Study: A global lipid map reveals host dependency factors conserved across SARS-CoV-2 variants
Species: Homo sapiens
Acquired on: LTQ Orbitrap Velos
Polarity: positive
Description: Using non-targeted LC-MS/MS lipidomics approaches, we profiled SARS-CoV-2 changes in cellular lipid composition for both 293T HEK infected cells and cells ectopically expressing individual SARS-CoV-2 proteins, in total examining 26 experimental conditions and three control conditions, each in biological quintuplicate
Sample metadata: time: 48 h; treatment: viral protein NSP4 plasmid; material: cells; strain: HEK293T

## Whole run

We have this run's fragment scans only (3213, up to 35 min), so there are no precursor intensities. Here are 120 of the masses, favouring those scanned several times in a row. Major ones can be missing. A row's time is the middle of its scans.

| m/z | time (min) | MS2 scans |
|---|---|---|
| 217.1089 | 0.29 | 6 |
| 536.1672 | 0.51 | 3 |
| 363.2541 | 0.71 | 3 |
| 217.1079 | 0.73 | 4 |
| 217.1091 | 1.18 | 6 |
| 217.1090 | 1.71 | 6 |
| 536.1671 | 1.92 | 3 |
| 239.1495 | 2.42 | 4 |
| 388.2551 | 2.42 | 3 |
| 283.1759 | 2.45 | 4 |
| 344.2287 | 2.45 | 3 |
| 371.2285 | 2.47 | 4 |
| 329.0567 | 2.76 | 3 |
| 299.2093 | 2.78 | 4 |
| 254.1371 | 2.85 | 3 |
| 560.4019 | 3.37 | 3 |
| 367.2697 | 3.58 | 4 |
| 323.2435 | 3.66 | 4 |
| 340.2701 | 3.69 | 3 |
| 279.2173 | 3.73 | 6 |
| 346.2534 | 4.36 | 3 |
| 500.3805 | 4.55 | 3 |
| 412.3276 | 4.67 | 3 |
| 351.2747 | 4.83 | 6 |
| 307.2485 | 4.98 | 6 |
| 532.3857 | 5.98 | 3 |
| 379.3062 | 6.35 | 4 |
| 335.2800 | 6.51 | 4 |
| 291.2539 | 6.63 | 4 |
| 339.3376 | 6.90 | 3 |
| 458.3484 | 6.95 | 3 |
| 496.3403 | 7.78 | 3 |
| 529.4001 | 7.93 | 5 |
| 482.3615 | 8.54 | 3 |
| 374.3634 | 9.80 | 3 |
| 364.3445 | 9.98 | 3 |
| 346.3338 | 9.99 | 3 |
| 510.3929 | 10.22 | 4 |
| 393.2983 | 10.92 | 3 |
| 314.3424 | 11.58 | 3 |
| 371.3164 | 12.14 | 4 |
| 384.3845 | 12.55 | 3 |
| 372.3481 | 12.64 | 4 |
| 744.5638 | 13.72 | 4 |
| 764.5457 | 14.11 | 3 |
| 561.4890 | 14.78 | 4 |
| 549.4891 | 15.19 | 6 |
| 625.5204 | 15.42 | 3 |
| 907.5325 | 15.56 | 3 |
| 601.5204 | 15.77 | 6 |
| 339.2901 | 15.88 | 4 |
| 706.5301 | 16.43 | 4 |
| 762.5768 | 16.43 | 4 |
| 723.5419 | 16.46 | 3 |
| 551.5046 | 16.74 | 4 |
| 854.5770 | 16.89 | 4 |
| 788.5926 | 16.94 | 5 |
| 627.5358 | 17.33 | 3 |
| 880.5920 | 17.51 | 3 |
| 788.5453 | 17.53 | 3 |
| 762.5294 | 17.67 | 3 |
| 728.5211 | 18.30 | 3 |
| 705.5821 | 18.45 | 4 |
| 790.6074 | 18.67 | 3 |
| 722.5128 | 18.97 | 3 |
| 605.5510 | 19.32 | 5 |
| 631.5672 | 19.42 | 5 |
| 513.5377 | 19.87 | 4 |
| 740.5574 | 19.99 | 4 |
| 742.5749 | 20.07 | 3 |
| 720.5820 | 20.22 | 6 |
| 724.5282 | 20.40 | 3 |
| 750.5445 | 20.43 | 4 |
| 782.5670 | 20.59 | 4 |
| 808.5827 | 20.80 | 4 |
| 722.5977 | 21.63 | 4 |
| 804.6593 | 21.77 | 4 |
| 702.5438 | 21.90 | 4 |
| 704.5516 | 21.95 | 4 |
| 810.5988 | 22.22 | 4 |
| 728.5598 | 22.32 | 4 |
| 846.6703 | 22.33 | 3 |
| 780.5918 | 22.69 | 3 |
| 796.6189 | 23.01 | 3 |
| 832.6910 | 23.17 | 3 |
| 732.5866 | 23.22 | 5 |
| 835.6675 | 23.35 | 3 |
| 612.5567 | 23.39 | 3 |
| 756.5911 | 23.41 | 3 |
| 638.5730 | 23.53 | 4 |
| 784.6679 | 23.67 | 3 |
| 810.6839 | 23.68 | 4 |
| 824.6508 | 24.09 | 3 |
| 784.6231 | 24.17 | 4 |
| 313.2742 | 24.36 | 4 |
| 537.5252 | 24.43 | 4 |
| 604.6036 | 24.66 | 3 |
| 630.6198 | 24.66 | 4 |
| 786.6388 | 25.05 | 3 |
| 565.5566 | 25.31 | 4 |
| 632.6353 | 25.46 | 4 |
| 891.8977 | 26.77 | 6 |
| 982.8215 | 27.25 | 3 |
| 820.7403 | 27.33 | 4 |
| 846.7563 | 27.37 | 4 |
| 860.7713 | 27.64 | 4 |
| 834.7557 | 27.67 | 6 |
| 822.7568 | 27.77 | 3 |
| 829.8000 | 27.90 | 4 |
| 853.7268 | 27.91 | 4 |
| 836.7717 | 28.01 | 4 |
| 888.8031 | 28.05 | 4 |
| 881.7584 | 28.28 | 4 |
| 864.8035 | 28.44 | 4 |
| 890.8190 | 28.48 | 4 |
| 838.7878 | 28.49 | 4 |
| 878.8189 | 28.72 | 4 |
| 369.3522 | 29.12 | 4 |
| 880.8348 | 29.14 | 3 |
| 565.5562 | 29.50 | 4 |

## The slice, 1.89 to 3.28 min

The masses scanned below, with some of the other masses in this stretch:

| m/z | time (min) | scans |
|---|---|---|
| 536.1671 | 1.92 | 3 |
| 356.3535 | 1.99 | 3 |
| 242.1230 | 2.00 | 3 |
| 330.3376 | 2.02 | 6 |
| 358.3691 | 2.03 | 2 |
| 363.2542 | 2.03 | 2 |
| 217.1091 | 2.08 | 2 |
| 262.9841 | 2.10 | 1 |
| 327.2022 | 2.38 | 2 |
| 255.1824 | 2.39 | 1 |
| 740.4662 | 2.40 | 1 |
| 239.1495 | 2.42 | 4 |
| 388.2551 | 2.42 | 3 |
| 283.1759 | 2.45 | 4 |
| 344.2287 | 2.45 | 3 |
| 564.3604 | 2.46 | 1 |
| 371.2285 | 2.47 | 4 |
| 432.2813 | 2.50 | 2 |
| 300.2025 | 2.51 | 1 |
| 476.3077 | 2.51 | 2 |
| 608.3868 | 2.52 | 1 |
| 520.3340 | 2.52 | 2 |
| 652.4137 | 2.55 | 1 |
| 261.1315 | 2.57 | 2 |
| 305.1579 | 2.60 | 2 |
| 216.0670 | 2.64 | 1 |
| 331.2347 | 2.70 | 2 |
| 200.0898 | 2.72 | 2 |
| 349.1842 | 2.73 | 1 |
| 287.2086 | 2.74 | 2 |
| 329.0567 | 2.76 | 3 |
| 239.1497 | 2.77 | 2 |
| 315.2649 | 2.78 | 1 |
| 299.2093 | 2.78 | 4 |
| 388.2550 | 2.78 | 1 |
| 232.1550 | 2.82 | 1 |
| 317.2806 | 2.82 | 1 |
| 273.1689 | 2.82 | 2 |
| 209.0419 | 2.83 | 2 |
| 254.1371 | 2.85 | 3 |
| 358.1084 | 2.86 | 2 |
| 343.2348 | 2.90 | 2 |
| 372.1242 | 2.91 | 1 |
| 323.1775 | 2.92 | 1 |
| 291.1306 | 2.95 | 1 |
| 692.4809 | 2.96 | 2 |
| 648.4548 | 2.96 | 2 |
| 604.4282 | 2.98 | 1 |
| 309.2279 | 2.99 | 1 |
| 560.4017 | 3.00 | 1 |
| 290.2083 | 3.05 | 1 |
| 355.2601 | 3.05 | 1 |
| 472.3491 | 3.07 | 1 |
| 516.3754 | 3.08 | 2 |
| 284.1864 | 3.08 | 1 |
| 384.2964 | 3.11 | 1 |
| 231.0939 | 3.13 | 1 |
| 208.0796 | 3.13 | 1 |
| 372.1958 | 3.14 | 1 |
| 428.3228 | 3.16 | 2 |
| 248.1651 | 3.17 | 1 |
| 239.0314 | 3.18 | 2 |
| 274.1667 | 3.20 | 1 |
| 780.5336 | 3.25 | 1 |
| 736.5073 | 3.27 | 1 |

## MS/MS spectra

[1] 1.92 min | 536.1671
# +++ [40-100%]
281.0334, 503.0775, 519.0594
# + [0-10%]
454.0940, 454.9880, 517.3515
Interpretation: Likely siloxane background ion. A better scan would help confirm this.

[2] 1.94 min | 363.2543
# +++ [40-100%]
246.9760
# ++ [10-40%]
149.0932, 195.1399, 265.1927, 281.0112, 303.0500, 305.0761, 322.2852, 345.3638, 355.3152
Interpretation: Best ion formula, uncertain: C22H35O4+. A better scan would help confirm this. Some main peaks are unassigned, so the spectrum may be mixed.

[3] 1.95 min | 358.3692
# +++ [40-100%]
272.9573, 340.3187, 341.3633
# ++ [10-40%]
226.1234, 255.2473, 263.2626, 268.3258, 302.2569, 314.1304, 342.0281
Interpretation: Best ion formula, uncertain: C22H48NO2+. A better scan would help confirm this. Some main peaks are unassigned, so the spectrum may be mixed.

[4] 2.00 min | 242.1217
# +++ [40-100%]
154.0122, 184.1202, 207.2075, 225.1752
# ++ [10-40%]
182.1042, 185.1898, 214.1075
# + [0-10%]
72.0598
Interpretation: Best ion formula, uncertain: C12H20NO2S+. A better scan would help confirm this. Some main peaks are unassigned, so the spectrum may be mixed.

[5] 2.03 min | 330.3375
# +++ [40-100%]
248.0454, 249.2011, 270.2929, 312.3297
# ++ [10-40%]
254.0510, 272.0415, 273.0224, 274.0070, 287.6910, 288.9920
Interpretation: Best ion formula, uncertain: C20H44NO2+. Some main peaks are unassigned, so the spectrum may be mixed.

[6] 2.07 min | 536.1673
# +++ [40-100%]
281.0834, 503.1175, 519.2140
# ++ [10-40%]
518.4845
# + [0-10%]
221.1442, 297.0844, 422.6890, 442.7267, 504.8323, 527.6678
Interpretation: Likely siloxane background ion. A better scan would help confirm this.

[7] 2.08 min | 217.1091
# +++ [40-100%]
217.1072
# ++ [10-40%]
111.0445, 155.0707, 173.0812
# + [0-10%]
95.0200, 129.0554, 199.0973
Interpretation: Fragments with one fitting formula: 173.0812 C8H13O4+, 155.0707 C8H11O3+, 129.0554 C6H9O3+, 111.0445 C6H7O2+. No formula scored well. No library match.

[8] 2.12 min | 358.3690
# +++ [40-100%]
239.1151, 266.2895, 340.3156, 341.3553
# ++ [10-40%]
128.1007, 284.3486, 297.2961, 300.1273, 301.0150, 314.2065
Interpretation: The ion is C22H48NO2+. A better scan would help confirm this. Some main peaks are unassigned, so the spectrum may be mixed.

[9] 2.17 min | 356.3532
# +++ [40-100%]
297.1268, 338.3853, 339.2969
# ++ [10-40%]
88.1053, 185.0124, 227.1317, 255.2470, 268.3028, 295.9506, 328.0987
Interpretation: Best ion formula, uncertain: C22H46NO2+. Some main peaks are unassigned, so the spectrum may be mixed.

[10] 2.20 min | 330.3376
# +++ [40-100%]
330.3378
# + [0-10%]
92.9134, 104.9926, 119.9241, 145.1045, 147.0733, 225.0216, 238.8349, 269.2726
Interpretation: Best ion formula, uncertain: C20H44NO2+.

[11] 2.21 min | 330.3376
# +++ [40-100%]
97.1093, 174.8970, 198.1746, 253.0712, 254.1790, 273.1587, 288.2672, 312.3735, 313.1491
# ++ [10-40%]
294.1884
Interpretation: Best ion formula, uncertain: C20H44NO2+. Some main peaks are unassigned, so the spectrum may be mixed.

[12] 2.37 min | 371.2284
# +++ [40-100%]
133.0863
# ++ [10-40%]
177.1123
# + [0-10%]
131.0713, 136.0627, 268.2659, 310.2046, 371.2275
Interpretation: [M+H]+ of C16H34O9; best candidate, uncertain: Octaethylene glycol, OCCOCCOCCOCCOCCOCCOCCOCCO.
Ranked candidates for C16H34O9 [M+H]+: Octaethylene glycol, OCCOCCOCCOCCOCCOCCOCCOCCO 0.66; CCOCCOCCOCCOOCCOCCOCCOCCO 0.03; other 0.31
Peak assignments: 371.2275 = precursor; 177.1123 = C8H17O4+; 133.0863 = C6H13O3+

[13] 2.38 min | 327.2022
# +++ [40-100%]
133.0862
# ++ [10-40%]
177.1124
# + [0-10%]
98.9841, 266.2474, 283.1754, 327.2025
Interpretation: [M+H]+ of C14H30O8: heptaethylene glycol, OCCOCCOCCOCCOCCOCCOCCO. Likely class: Organooxygen compounds.
Ranked candidates for C14H30O8 [M+H]+: heptaethylene glycol, OCCOCCOCCOCCOCCOCCOCCO 0.92; other 0.08
Peak assignments: 327.2025 = precursor; 283.1754 = C12H27O7+ (loss of C2H4O); 177.1124 = C8H17O4+ from *CCOCCOCCOCCO; 133.0862 = C6H13O3+ from *CCOCCOCCO

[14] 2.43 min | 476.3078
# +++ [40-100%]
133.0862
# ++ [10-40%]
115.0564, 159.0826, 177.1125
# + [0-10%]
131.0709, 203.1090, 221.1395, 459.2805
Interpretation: [M+NH4]+ of C20H42O11: decaethylene glycol, OCCOCCOCCOCCOCCOCCOCCOCCOCCOCCO. Likely class: Organooxygen compounds.
Ranked candidates for C20H42O11 [M+NH4]+: decaethylene glycol, OCCOCCOCCOCCOCCOCCOCCOCCOCCOCCO 0.91; other 0.09
Peak assignments: 459.2805 = C20H43O11+ (loss of NH3); 177.1125 = C8H17O4+ from *CCOCCOCCOCCO; 133.0862 = C6H13O3+ from *CCOCCOCCO; 131.0709 = C6H11O3+

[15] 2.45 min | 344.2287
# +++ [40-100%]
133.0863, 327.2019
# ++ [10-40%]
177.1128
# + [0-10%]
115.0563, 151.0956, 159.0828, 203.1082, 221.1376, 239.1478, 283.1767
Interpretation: Elutes with scan 13, and together they fit one molecule, C14H30O8, as [M+H]+ there and [M+NH4]+ here. [M+NH4]+ of C14H30O8: heptaethylene glycol, OCCOCCOCCOCCOCCOCCOCCO. Likely class: Organooxygen compounds.
Ranked candidates for C14H30O8 [M+NH4]+: heptaethylene glycol, OCCOCCOCCOCCOCCOCCOCCO 0.98; other 0.02
Peak assignments: 327.2019 = C14H31O8+ (loss of NH3); 283.1767 = C12H27O7+ from *OCCOCCOCCOCCOCCOCCO; 177.1128 = C8H17O4+ from *CCOCCOCCOCCO; 133.0863 = C6H13O3+ from *CCOCCOCCO

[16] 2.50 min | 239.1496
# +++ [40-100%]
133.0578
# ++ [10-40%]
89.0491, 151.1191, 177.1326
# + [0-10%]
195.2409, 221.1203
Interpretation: The ion is C10H23O6+. A better scan would help confirm this. Some main peaks are unassigned, so the spectrum may be mixed.

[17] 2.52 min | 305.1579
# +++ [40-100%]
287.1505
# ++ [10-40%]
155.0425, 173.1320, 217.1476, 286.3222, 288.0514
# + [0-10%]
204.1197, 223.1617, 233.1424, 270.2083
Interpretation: The ion is C12H26NaO7+. Another ion of the same compound would help confirm this.

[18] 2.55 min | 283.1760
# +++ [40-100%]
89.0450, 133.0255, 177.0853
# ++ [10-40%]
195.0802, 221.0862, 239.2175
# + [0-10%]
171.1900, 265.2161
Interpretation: Best ion formula, uncertain: C12H27O7+. A better scan would help confirm this. Some main peaks are unassigned, so the spectrum may be mixed.

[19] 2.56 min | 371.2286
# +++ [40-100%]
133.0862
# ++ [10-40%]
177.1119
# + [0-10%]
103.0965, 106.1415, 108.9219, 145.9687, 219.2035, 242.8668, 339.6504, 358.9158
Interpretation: Best ion formula, uncertain: C16H35O9+.
Peak assignments: 177.1119 = C8H17O4+; 133.0862 = C6H13O3+

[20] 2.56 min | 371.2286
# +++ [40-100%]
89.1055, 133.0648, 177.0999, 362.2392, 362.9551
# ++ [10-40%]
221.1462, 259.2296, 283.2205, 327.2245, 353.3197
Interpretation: Best ion formula, uncertain: C16H35O9+. A better scan would help confirm this. Some main peaks are unassigned, so the spectrum may be mixed.

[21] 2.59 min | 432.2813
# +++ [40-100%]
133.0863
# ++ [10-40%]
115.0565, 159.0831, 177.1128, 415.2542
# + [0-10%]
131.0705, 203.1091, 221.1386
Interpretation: Likely Nonaethylene glycol, OCCOCCOCCOCCOCCOCCOCCOCCOCCO (C18H38O10, [M+NH4]+). Likely class: Organooxygen compounds.
Ranked candidates for C18H38O10 [M+NH4]+: Nonaethylene glycol, OCCOCCOCCOCCOCCOCCOCCOCCOCCO 0.90; other 0.10
Peak assignments: 415.2542 = C18H39O10+ (loss of NH3); 221.1386 = C10H21O5+ from *CCOCCOCCOCCOCCO; 177.1128 = C8H17O4+ from *CCOCCOCCOCCO; 133.0863 = C6H13O3+ from *CCOCCOCCO; 131.0705 = C6H11O3+

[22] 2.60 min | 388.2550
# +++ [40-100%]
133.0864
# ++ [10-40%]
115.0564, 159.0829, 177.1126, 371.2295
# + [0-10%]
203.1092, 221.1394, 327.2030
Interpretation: This mass peaks at the same time as that of scan 12, and the two masses fit one molecule, C16H34O9, as [M+H]+ there and [M+NH4]+ here. Likely Octaethylene glycol, OCCOCCOCCOCCOCCOCCOCCOCCO (C16H34O9, [M+NH4]+).
Ranked candidates for C16H34O9 [M+NH4]+: Octaethylene glycol, OCCOCCOCCOCCOCCOCCOCCOCCO 0.89; other 0.11
Peak assignments: 371.2295 = C16H35O9+ (loss of NH3); 327.2030 = C14H31O8+ from *OCCOCCOCCOCCOCCOCCOCCO; 177.1126 = C8H17O4+ from *CCOCCOCCOCCO; 133.0864 = C6H13O3+ from *CCOCCOCCO

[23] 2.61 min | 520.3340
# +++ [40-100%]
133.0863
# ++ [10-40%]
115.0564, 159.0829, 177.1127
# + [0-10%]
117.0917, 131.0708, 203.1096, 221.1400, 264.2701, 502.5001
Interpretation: Likely undecaethylene glycol, OCCOCCOCCOCCOCCOCCOCCOCCOCCOCCOCCO (C22H46O12, [M+NH4]+).
Ranked candidates for C22H46O12 [M+NH4]+: undecaethylene glycol, OCCOCCOCCOCCOCCOCCOCCOCCOCCOCCOCCO 0.80; other 0.20
Peak assignments: 264.2701 = C18H34N+; 177.1127 = C8H17O4+ from *CCOCCOCCOCCO; 133.0863 = C6H13O3+ from *CCOCCOCCO; 131.0708 = C6H11O3+

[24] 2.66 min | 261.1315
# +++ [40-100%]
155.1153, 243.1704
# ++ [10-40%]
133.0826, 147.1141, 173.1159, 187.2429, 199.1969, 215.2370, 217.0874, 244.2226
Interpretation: Best ion formula, uncertain: C10H22NaO6+. A better scan would help confirm this. Some main peaks are unassigned, so the spectrum may be mixed.

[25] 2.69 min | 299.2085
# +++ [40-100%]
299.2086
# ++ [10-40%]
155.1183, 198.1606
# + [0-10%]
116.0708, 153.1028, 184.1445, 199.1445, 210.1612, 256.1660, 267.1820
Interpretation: Tentative formulas, best first: C14H27N4O3+, score 0.77. Top candidate: [M+H]+ of C14H26N4O3. Assuming C14H27N4O3+: fragment formulas: 267.1820 C13H23N4O2+, 256.1660 C12H22N3O3+, 210.1612 C11H20N3O+, 198.1606 C10H20N3O+, 184.1445 C9H18N3O+, 155.1183 C8H15N2O+, 116.0708 C5H10NO2+. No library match.

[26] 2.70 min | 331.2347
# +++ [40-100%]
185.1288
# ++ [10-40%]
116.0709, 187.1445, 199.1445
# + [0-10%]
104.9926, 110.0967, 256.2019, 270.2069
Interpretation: Tentative formulas, best first: C15H31N4O4+, score 0.89. Top candidate: [M+H]+ of C15H30N4O4. Assuming C15H31N4O4+: assigned ions: 256.2019 C13H26N3O2+, 199.1445 C10H19N2O2+, 187.1445 C9H19N2O2+, 185.1288 C9H17N2O2+, 116.0709 C5H10NO2+, 110.0967 C7H12N+. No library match.

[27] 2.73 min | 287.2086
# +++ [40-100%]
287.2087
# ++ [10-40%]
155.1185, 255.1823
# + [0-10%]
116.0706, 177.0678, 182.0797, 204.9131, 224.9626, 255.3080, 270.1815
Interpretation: Mass differences fit CH4O to 255.1823. Tentative formulas, best first: C13H27N4O3+, score 0.95. Top candidate: [M+H]+ of C13H26N4O3. Assuming C13H27N4O3+: fragments: 270.1815 C13H24N3O3+, 255.1823 C12H23N4O2+, 155.1185 C8H15N2O+, 116.0706 C5H10NO2+. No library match.

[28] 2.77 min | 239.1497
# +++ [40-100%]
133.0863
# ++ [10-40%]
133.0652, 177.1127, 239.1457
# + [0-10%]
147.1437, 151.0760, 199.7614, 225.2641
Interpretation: Tentatively pentaethylene glycol, OCCOCCOCCOCCOCCO or a related isomer (C10H22O6, [M+H]+).
Ranked candidates for C10H22O6 [M+H]+: pentaethylene glycol, OCCOCCOCCOCCOCCO 0.49; other 0.51
Peak assignments: 177.1127 = C8H17O4+ (loss of C2H6O2); 151.0760 = C9H11O2+; 133.0863 = C6H13O3+

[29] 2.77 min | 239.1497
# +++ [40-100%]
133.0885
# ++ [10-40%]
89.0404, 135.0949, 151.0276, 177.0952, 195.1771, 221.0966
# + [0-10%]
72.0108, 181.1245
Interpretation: The ion is C10H23O6+. A better scan would help confirm this. Some main peaks are unassigned, so the spectrum may be mixed.

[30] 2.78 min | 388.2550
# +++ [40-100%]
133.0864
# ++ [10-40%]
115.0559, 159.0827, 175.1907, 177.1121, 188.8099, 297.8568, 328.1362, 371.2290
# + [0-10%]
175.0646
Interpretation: Likely Octaethylene glycol, OCCOCCOCCOCCOCCOCCOCCOCCO (C16H34O9, [M+NH4]+). A better scan would help confirm this.
Ranked candidates for C16H34O9 [M+NH4]+: Octaethylene glycol, OCCOCCOCCOCCOCCOCCOCCOCCO 0.72; other 0.28
Peak assignments: 371.2290 = C16H35O9+ (loss of NH3); 177.1121 = C8H17O4+ from *CCOCCOCCOCCO; 133.0864 = C6H13O3+ from *CCOCCOCCO

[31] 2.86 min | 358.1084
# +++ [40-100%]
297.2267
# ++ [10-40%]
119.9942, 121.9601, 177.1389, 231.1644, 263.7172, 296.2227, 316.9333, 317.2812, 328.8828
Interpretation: Best ion formula, uncertain: C16H22Cl2N3O2+.

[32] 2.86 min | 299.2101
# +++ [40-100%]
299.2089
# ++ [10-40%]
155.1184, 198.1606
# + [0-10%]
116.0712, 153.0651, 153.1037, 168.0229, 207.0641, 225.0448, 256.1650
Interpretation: Fragments with one fitting formula: 155.1184 C8H15N2O+, 116.0712 C5H10NO2+. No formula scored well. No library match.

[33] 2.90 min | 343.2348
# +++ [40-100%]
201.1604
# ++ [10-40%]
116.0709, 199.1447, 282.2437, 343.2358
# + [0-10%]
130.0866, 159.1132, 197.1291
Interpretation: Tentative formulas, best first: C16H31N4O4+, score 0.78. Top candidate: [M+H]+ of C16H30N4O4. Assuming C16H31N4O4+: peaks explained: 201.1604 C10H21N2O2+, 199.1447 C10H19N2O2+, 197.1291 C10H17N2O2+, 130.0866 C6H12NO2+, 116.0709 C5H10NO2+. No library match.

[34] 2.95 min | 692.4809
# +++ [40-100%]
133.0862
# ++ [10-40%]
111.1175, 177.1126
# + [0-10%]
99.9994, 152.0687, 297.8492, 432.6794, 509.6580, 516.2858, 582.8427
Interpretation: Fragments with one fitting formula: 133.0862 C6H13O3+, 111.1175 C8H15+. Often a marker: 133.0862 (polyethylene glycol unit); isomers are possible. No formula scored well. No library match.

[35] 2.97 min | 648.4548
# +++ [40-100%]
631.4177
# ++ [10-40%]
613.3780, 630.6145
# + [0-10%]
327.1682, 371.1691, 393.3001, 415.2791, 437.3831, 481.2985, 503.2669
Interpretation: The ion is C30H66NO13+. A better scan would help confirm this.

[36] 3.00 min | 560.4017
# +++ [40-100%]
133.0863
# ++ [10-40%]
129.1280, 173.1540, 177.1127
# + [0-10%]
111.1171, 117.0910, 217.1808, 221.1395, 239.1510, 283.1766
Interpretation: C26H58NO11+; most likely C26H54O11 as [M+NH4]+. No structure assigned. Likely class: Organooxygen compounds.
Ranked candidates for C26H54O11 [M+NH4]+: CCCCCCOCCOCCOCCOCCOCCOCCOCCOCCOCCOCCO 0.45; CCC(C)CCOCCOCCOCCOCCOCCOCCOCCOCCOCCOCCO (in silico) 0.05; other 0.50
Peak assignments: 283.1766 = C12H27O7+; 221.1395 = C10H21O5+; 217.1808 = C12H25O3+; 177.1127 = C8H17O4+; 173.1540 = C10H21O2+; 133.0863 = C6H13O3+; 129.1280 = C8H17O+; 117.0910 = C6H13O2+; 111.1171 = C8H15+

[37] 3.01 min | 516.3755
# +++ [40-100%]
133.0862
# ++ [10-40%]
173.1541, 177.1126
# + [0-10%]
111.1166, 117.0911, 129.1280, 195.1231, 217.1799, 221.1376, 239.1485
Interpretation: [M+NH4]+ of C24H50O10; best candidate, uncertain: CCCCCCOCCOCCOCCOCCOCCOCCOCCOCCOCCO. Likely class: Organooxygen compounds.
Ranked candidates for C24H50O10 [M+NH4]+: CCCCCCOCCOCCOCCOCCOCCOCCOCCOCCOCCO 0.61; CCC(C)CCOCCOCCOCCOCCOCCOCCOCCOCCOCCO (in silico) 0.03; other 0.36
Peak assignments: 239.1485 = C10H23O6+; 217.1799 = C12H25O3+; 195.1231 = C8H19O5+; 177.1126 = C8H17O4+; 173.1541 = C10H21O2+; 133.0862 = C6H13O3+; 129.1280 = C8H17O+; 117.0911 = C6H13O2+; 111.1166 = C8H15+

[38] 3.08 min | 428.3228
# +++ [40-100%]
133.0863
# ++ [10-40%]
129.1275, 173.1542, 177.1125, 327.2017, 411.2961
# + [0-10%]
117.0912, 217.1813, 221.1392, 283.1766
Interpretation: [M+NH4]+ of C20H42O8; best candidate, uncertain: CCCCCCOCCOCCOCCOCCOCCOCCOCCO.
Ranked candidates for C20H42O8 [M+NH4]+: CCCCCCOCCOCCOCCOCCOCCOCCOCCO 0.51; CCC(C)CCOCCOCCOCCOCCOCCOCCOCCO 0.10; CC(C)(C)CCOCCOCCOCCOCCOCCOCCOCCO 0.06; CCCC(C)COCCOCCOCCOCCOCCOCCOCCO 0.03; other 0.30
Peak assignments: 411.2961 = C20H43O8+ (loss of NH3); 327.2017 = C14H31O8+; 283.1766 = C12H27O7+; 221.1392 = C10H21O5+; 217.1813 = C12H25O3+; 177.1125 = C8H17O4+; 173.1542 = C10H21O2+; 133.0863 = C6H13O3+; 129.1275 = C8H17O+; 117.0912 = C6H13O2+

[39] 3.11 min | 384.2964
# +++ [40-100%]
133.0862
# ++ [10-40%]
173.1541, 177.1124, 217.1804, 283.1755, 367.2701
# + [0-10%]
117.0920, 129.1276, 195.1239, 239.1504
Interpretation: C18H42NO7+; most likely C18H38O7 as [M+NH4]+. No structure assigned.
Ranked candidates for C18H38O7 [M+NH4]+: CCCCCCOCCOCCOCCOCCOCCOCCO 0.43; CCC(C)CCOCCOCCOCCOCCOCCOCCO 0.08; other 0.49
Peak assignments: 367.2701 = C18H39O7+ (loss of NH3); 283.1755 = C12H27O7+; 239.1504 = C10H23O6+; 195.1239 = C8H19O5+; 177.1124 = C8H17O4+; 173.1541 = C10H21O2+; 133.0862 = C6H13O3+; 129.1276 = C8H17O+; 117.0920 = C6H13O2+

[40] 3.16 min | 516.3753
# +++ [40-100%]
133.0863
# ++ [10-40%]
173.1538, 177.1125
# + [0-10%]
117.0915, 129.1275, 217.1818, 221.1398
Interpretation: [M+NH4]+ of C24H50O10; best candidate, uncertain: CCCCCCOCCOCCOCCOCCOCCOCCOCCOCCOCCO. Likely class: Organooxygen compounds.
Ranked candidates for C24H50O10 [M+NH4]+: CCCCCCOCCOCCOCCOCCOCCOCCOCCOCCOCCO 0.61; CCC(C)CCOCCOCCOCCOCCOCCOCCOCCOCCOCCO (in silico) 0.03; other 0.36
Peak assignments: 221.1398 = C10H21O5+; 177.1125 = C8H17O4+; 173.1538 = C10H21O2+; 133.0863 = C6H13O3+; 129.1275 = C8H17O+; 117.0915 = C6H13O2+

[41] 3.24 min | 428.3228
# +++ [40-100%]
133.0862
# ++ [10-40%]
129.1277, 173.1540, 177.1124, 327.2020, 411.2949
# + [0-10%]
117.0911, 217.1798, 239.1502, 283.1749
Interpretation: [M+NH4]+ of C20H42O8; best candidate, uncertain: CCCCCCOCCOCCOCCOCCOCCOCCOCCO. Likely class: Organooxygen compounds.
Ranked candidates for C20H42O8 [M+NH4]+: CCCCCCOCCOCCOCCOCCOCCOCCOCCO 0.51; CCC(C)CCOCCOCCOCCOCCOCCOCCOCCO 0.10; CC(C)(C)CCOCCOCCOCCOCCOCCOCCOCCO 0.06; CCCC(C)COCCOCCOCCOCCOCCOCCOCCO 0.03; other 0.30
Peak assignments: 411.2949 = C20H43O8+ (loss of NH3); 327.2020 = C14H31O8+; 283.1749 = C12H27O7+; 217.1798 = C12H25O3+; 177.1124 = C8H17O4+; 173.1540 = C10H21O2+; 133.0862 = C6H13O3+; 129.1277 = C8H17O+; 117.0911 = C6H13O2+

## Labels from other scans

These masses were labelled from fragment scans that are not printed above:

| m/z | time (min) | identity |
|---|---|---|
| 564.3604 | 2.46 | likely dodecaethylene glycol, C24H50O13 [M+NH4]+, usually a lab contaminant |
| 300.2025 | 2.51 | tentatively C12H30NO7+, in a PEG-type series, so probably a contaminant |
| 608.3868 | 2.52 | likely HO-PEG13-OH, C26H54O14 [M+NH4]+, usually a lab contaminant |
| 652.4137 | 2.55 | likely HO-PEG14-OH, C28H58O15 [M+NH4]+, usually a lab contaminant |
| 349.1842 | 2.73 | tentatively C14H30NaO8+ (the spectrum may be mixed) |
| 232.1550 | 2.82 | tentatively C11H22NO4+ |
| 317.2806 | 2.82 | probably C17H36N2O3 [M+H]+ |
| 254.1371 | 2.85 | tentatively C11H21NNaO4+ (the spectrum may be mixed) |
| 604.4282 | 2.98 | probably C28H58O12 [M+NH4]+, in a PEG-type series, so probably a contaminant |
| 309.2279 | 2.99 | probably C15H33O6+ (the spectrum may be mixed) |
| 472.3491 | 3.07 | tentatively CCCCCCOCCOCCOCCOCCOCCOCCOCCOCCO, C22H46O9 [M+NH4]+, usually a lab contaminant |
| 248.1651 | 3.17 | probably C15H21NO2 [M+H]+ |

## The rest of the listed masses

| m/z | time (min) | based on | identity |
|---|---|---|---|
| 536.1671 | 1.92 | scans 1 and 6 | probably a siloxane background ion |
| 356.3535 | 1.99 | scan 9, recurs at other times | tentatively C22H46NO2+ (the spectrum may be mixed) (perhaps background, or a peak's tail) |
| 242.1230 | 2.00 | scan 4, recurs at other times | tentatively C12H20NO2S+ (the spectrum may be mixed) (perhaps background, or a peak's tail) |
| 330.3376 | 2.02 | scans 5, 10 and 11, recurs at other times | tentatively C20H44NO2+ (the spectrum may be mixed) (perhaps background, or a peak's tail) |
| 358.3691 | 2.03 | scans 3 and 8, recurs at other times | tentatively C22H48NO2+ (the spectrum may be mixed) (perhaps background, or a peak's tail) |
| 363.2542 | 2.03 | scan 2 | tentatively C22H35O4+ (the spectrum may be mixed) |
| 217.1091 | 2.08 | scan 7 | not assigned |
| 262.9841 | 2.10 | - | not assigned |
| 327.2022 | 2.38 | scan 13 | heptaethylene glycol, C14H30O8 [M+H]+, usually a lab contaminant |
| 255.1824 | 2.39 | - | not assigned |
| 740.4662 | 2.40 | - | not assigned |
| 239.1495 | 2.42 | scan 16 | probably C10H23O6+ (the spectrum may be mixed) |
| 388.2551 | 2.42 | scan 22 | likely Octaethylene glycol, C16H34O9 [M+NH4]+, usually a lab contaminant |
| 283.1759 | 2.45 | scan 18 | tentatively C12H27O7+ (the spectrum may be mixed) |
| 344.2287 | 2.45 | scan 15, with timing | probably [M+NH4]+ of the molecule that gives 327.2022 (heptaethylene glycol), usually a lab contaminant |
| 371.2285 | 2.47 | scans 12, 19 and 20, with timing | probably [M+H]+ of the molecule that gives 388.2551 (likely Octaethylene glycol), usually a lab contaminant |
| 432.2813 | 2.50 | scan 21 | likely Nonaethylene glycol, C18H38O10 [M+NH4]+, usually a lab contaminant |
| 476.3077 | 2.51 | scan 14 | decaethylene glycol, C20H42O11 [M+NH4]+, usually a lab contaminant |
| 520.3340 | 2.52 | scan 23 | likely undecaethylene glycol, C22H46O12 [M+NH4]+, usually a lab contaminant |
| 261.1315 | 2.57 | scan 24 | tentatively C10H22NaO6+ (the spectrum may be mixed) |
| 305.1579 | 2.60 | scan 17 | probably C12H26NaO7+ |
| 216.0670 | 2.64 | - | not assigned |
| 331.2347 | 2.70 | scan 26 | not assigned |
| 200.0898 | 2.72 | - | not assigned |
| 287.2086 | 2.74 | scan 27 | not assigned |
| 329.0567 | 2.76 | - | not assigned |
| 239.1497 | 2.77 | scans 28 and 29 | tentatively pentaethylene glycol or an isomer, C10H22O6 [M+H]+, usually a lab contaminant |
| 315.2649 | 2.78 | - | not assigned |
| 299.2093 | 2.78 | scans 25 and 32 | not assigned |
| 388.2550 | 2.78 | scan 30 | likely Octaethylene glycol, C16H34O9 [M+NH4]+, usually a lab contaminant |
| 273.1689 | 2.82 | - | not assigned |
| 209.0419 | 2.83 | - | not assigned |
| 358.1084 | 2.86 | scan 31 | tentatively C16H22Cl2N3O2+ |
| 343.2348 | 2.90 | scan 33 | not assigned |
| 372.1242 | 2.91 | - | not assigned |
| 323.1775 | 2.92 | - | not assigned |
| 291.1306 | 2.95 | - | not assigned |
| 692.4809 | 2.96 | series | likely an ethoxylated polymer, one of a series 44.026 Da apart in neutral mass |
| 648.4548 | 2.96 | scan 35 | probably C30H66NO13+, in a PEG-type series, so probably a contaminant |
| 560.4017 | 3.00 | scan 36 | probably C26H54O11 [M+NH4]+, in a PEG-type series, so probably a contaminant |
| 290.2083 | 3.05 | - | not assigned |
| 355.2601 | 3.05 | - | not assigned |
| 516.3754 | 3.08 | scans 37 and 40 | tentatively CCCCCCOCCOCCOCCOCCOCCOCCOCCOCCOCCO, C24H50O10 [M+NH4]+, usually a lab contaminant |
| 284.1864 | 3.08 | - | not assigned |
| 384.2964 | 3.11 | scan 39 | probably C18H38O7 [M+NH4]+, in a PEG-type series, so probably a contaminant |
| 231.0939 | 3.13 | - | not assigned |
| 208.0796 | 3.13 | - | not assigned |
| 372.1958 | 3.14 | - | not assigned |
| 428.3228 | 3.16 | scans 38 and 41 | tentatively CCCCCCOCCOCCOCCOCCOCCOCCOCCO, C20H42O8 [M+NH4]+, usually a lab contaminant |
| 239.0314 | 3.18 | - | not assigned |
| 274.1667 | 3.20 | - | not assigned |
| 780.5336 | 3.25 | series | likely an ethoxylated polymer, one of a series 44.026 Da apart in neutral mass |
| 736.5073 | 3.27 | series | likely an ethoxylated polymer, one of a series 44.026 Da apart in neutral mass |

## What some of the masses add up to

- At 2.38 min, 2 masses probably come from one molecule, heptaethylene glycol (C14H30O8), usually a lab contaminant: 327.2022 [M+H]+ and 344.2287 [M+NH4]+.
- At 2.42 min, 2 masses probably come from one molecule, likely Octaethylene glycol (C16H34O9), usually a lab contaminant: 388.2551 [M+NH4]+ and 371.2285 [M+H]+.